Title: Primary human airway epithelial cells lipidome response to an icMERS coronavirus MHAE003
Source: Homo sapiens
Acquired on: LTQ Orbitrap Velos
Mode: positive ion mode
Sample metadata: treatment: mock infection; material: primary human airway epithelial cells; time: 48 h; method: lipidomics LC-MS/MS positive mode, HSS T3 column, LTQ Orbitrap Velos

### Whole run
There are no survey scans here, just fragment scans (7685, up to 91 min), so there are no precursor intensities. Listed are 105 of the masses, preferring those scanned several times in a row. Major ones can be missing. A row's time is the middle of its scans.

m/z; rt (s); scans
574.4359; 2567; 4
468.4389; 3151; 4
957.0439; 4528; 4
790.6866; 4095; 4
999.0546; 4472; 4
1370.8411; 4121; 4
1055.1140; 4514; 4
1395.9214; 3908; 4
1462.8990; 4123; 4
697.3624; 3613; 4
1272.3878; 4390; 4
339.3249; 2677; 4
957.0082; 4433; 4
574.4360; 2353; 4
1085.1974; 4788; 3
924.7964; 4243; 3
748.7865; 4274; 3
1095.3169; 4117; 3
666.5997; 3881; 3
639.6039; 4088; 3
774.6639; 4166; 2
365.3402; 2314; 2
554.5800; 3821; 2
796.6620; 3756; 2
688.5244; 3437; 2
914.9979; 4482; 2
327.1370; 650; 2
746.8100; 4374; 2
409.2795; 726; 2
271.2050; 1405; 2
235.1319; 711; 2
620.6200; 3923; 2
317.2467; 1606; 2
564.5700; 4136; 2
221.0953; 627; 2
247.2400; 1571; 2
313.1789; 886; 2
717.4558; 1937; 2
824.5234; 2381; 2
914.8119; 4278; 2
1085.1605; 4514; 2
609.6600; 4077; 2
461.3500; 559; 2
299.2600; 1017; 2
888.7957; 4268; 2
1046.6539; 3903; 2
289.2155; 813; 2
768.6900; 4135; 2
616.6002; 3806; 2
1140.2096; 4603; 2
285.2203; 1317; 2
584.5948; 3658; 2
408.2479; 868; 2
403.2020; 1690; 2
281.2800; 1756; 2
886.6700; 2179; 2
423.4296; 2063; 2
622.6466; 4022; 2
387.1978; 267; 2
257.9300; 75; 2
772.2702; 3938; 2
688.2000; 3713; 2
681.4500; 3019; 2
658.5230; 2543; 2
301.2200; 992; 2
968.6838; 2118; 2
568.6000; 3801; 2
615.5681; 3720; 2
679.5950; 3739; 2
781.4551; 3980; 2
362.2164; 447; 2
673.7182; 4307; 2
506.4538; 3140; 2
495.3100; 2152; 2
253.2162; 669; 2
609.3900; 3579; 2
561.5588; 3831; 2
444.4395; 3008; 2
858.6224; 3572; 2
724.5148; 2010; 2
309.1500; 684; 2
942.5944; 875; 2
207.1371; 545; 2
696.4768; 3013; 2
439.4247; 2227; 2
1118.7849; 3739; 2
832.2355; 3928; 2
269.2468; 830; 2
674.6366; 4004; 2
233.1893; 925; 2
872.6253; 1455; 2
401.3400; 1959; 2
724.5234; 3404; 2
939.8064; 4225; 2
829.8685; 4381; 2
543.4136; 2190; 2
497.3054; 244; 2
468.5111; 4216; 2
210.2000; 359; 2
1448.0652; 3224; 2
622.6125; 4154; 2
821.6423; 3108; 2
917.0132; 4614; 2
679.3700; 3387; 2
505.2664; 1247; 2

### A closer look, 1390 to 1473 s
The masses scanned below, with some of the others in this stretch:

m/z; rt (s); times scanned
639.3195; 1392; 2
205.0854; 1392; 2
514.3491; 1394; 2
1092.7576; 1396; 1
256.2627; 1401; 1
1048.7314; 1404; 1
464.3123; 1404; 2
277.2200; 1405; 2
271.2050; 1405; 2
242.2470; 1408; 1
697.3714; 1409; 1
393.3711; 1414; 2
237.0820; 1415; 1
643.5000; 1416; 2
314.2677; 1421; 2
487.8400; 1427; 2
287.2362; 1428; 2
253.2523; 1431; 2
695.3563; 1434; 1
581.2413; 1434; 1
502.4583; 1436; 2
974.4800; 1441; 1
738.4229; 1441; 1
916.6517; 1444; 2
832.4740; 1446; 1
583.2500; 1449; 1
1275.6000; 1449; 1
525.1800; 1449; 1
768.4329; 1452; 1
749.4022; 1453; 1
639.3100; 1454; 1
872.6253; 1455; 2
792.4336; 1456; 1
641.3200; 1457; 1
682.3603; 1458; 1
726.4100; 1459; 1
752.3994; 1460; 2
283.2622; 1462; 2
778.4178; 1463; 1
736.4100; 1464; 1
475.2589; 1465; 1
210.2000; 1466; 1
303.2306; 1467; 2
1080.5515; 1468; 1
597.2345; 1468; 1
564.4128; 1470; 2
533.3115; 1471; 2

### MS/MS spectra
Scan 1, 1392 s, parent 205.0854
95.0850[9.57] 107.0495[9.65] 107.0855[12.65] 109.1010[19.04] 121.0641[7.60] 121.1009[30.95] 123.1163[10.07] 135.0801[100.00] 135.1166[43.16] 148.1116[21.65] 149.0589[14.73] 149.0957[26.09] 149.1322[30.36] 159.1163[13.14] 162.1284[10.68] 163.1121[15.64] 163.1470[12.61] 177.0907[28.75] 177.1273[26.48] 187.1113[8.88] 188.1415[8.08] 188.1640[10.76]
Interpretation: Ion formula C12H13O3+; adduct and structure open.

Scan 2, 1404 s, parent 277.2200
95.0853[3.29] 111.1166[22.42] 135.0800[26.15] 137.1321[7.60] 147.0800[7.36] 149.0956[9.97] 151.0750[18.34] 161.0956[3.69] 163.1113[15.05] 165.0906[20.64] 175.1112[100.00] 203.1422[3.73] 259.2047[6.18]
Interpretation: Formula: undetermined. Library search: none.

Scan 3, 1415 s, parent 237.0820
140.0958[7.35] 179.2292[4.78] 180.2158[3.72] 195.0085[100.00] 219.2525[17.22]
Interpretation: Likely inorganic or metal-containing ion. This scan alone may not settle the call.

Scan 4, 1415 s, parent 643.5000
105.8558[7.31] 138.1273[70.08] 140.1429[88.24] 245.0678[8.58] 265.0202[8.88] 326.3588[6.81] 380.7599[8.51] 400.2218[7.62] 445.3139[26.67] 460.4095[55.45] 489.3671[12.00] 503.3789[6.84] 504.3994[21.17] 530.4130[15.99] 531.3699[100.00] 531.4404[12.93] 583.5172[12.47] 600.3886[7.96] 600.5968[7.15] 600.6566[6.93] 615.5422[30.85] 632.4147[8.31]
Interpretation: Likely inorganic or metal-containing ion. This scan alone may not settle the call.

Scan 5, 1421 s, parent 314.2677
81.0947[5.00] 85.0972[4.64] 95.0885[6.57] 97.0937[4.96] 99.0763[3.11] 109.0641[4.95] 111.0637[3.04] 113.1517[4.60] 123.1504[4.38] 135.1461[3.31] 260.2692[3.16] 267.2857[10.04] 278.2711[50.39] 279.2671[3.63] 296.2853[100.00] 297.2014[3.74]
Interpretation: Tentative composition C18H36NO3+. Much of the strong signal is not assigned to this ion.

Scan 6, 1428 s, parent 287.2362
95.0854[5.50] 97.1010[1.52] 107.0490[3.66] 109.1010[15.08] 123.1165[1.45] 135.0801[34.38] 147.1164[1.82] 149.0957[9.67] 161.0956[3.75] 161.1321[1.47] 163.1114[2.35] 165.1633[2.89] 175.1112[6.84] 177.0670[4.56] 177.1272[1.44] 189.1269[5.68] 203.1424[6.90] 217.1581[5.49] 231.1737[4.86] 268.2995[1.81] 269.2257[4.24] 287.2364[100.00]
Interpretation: C20H31O+; most likely C20H30O as [M+H]+. No structure assigned.
Fragment ions:
- 95.0854 = C7H11+
- 97.1010 = C7H13+
- 107.0490 = C7H7O+
- 109.1010 = C8H13+
- 123.1165 = C9H15+
- 135.0801 = C9H11O+
- 147.1164 = C11H15+
- 149.0957 = C10H13O+
- 161.0956 = C11H13O+
- 161.1321 = C12H17+
- 163.1114 = C11H15O+
- 165.1633 = C12H21+
- 175.1112 = C12H15O+
- 177.1272 = C12H17O+
- 189.1269 = C13H17O+
- 203.1424 = C14H19O+
- 217.1581 = C15H21O+
- 231.1737 = C16H23O+
- 269.2257 = C20H29+
- 287.2364 = C20H31O+ precursor

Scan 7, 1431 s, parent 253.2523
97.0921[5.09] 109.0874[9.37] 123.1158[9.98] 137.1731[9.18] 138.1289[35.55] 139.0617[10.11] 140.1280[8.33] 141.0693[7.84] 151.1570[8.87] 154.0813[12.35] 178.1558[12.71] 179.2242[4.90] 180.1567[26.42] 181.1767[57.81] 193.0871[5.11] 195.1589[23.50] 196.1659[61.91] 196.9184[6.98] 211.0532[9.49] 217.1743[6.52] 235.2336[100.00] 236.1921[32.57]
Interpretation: By mass alone: 123.1158 C9H15+. Formula: undetermined. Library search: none.

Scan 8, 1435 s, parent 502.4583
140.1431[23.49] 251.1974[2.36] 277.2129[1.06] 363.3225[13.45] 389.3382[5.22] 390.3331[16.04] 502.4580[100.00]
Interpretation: Tentative formulas, best first: C33H60NO2+, score 0.81. The first would be C33H59NO2 as [M+H]+. Assuming C33H60NO2+: fragment formulas: 390.3331 C25H44NO2+, 389.3382 C26H45O2+, 363.3225 C24H43O2+, 140.1431 C9H18N+. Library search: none.

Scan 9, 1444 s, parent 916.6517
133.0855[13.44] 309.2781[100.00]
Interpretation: [M+NH4]+ of C46H90O16; probably CCCCCCCCC=CCCCCCCCC(=O)OCCOCCOCCOCCOCCOCCOCCOCCOCCOCCOCCOCCOCCOCCO or a near isomer.
Fragment ions:
- 133.0855 = C6H13O3+
- 309.2781 = C20H37O2+

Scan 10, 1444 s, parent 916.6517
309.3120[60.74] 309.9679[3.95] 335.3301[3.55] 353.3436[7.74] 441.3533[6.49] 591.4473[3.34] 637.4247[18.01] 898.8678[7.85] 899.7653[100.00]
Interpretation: Tentative composition C46H94NO16+. This scan alone may not settle the call. Much of the strong signal is not assigned to this ion.

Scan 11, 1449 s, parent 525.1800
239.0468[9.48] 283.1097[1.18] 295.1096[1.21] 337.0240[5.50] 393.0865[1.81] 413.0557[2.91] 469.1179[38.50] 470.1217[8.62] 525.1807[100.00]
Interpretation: C25H35O8P2+; most likely C25H34O8P2 as [M+H]+. No structure assigned.
Candidates for C25H34O8P2 [M+H]+, with the chance of each:
- CC(C)(C)c1ccc(OP2(=O)OCC3(CO2)COP(=O)(Oc2ccc(C(C)(C)C)cc2)OC3)cc1 (in silico) 12%
- CC(C)(C)c1ccccc1OP1(=O)OCC2(CO1)COP(=O)(Oc1ccccc1C(C)(C)C)OC2 (in silico) 5%
- other 83%
Fragment ions:
- 239.0468 = C11H12O4P+
- 337.0240 = C11H15O8P2+
- 413.0557 = C17H19O8P2+
- 469.1179 = C21H27O8P2+
- 525.1807 = C25H35O8P2+ precursor

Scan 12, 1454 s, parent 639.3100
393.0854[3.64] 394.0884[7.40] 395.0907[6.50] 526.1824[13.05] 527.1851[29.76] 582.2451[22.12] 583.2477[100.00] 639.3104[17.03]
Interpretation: Neutral losses: C4H8 to 583.2477. Formula: undetermined. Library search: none.

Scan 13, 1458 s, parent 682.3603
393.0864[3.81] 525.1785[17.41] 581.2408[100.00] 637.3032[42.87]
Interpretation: Neutral losses: C2H7N to 637.3032. Tentative formulas, best first: C31H56NO15+, score 0.42. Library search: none.

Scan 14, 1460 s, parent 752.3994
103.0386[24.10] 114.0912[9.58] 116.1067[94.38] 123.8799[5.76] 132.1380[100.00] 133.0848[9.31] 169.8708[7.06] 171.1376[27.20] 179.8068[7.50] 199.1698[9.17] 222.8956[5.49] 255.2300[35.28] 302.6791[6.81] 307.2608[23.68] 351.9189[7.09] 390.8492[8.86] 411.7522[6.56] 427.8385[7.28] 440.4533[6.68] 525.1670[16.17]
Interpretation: By mass alone: 132.1380 C7H18NO+, 103.0386 C4H7O3+. Formula: undetermined. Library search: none.

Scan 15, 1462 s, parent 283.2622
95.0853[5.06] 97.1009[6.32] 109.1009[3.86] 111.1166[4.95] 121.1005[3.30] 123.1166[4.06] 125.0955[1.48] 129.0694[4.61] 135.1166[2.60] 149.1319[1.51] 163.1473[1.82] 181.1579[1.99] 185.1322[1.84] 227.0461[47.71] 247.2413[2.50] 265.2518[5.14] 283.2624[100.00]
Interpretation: C18H35O2+; most likely C18H34O2 as [M+H]+. No structure assigned.

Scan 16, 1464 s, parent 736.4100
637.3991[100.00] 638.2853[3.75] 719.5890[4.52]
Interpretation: Tentative formulas, best first: C35H62NO15+, score 0.11. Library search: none.

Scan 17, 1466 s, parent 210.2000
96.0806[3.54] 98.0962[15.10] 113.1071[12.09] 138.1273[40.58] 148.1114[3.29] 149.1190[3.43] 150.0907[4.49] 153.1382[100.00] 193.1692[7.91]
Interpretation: Formula: undetermined. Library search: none.

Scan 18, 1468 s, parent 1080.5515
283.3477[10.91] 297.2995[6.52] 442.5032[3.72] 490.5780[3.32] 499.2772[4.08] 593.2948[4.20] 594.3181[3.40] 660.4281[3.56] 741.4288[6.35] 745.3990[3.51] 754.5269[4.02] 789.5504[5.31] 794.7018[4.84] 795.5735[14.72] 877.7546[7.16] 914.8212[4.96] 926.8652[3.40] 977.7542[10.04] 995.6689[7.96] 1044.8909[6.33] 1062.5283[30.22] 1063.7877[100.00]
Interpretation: Tentative composition C51H86NO23+.

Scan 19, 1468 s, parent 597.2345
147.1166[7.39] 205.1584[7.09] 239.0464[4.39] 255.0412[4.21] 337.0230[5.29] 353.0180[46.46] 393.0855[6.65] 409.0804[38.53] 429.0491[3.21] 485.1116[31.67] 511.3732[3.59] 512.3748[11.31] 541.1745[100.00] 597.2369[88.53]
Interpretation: Neutral losses: C4H8 to 541.1745. By mass alone: 147.1166 C11H15+. Formula: undetermined. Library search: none.

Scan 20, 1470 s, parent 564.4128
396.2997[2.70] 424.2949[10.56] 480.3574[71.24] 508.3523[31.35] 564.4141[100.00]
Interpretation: Tentative composition C35H54N3O3+.
Fragment ions:
- 424.2949 = C26H38N3O2+
- 480.3574 = C30H46N3O2+
- 508.3523 = C31H46N3O3+
- 564.4141 = C35H54N3O3+ precursor

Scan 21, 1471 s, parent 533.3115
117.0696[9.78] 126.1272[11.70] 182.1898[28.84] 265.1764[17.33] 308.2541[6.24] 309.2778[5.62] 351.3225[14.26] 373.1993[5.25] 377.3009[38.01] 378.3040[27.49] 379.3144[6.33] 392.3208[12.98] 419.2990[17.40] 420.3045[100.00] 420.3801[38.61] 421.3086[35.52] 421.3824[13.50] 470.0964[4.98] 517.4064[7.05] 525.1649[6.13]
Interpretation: By mass alone: 126.1272 C8H16N+, 117.0696 C9H9+. Formula: undetermined. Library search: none.

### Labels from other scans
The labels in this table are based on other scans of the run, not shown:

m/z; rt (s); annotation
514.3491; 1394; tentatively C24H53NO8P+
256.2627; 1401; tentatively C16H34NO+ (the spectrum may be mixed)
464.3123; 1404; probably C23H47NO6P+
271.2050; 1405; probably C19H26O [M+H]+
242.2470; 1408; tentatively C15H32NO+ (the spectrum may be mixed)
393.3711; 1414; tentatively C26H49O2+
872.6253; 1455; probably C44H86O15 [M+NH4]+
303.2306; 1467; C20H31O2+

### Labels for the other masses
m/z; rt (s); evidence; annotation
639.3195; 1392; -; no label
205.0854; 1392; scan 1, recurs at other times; probably C12H13O3+ (perhaps background, or a peak's tail)
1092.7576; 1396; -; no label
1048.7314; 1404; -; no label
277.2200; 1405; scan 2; no label
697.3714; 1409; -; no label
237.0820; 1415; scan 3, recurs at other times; probably an inorganic or metal-containing ion (perhaps background, or a peak's tail)
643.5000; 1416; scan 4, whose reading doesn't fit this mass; no label
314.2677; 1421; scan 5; tentatively C18H36NO3+ (the spectrum may be mixed)
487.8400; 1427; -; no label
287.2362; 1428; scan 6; probably C20H30O [M+H]+
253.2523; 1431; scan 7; no label
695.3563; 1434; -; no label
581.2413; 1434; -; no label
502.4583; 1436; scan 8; no label
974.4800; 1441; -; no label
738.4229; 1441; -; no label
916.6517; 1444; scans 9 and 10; likely CCCCCCCCC=CCCCCCCCC(=O)OCCOCCOCCOCCOCCOCCOCCOCCOCCOCCOCCOCCOCCOCCO or an isomer, C46H90O16 [M+NH4]+, usually a lab contaminant
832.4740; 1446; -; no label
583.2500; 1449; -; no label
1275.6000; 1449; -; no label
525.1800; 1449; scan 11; probably C25H34O8P2 [M+H]+
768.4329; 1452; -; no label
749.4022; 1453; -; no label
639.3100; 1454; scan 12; no label
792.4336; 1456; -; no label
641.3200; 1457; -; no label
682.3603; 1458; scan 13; no label
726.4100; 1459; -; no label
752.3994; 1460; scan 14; no label
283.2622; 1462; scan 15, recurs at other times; probably C18H34O2 [M+H]+ (perhaps background, or a peak's tail)
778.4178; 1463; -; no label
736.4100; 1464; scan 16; no label
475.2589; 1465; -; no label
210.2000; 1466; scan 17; no label
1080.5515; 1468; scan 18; tentatively C51H86NO23+
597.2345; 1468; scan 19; no label
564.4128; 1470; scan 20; tentatively C35H54N3O3+
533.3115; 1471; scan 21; no label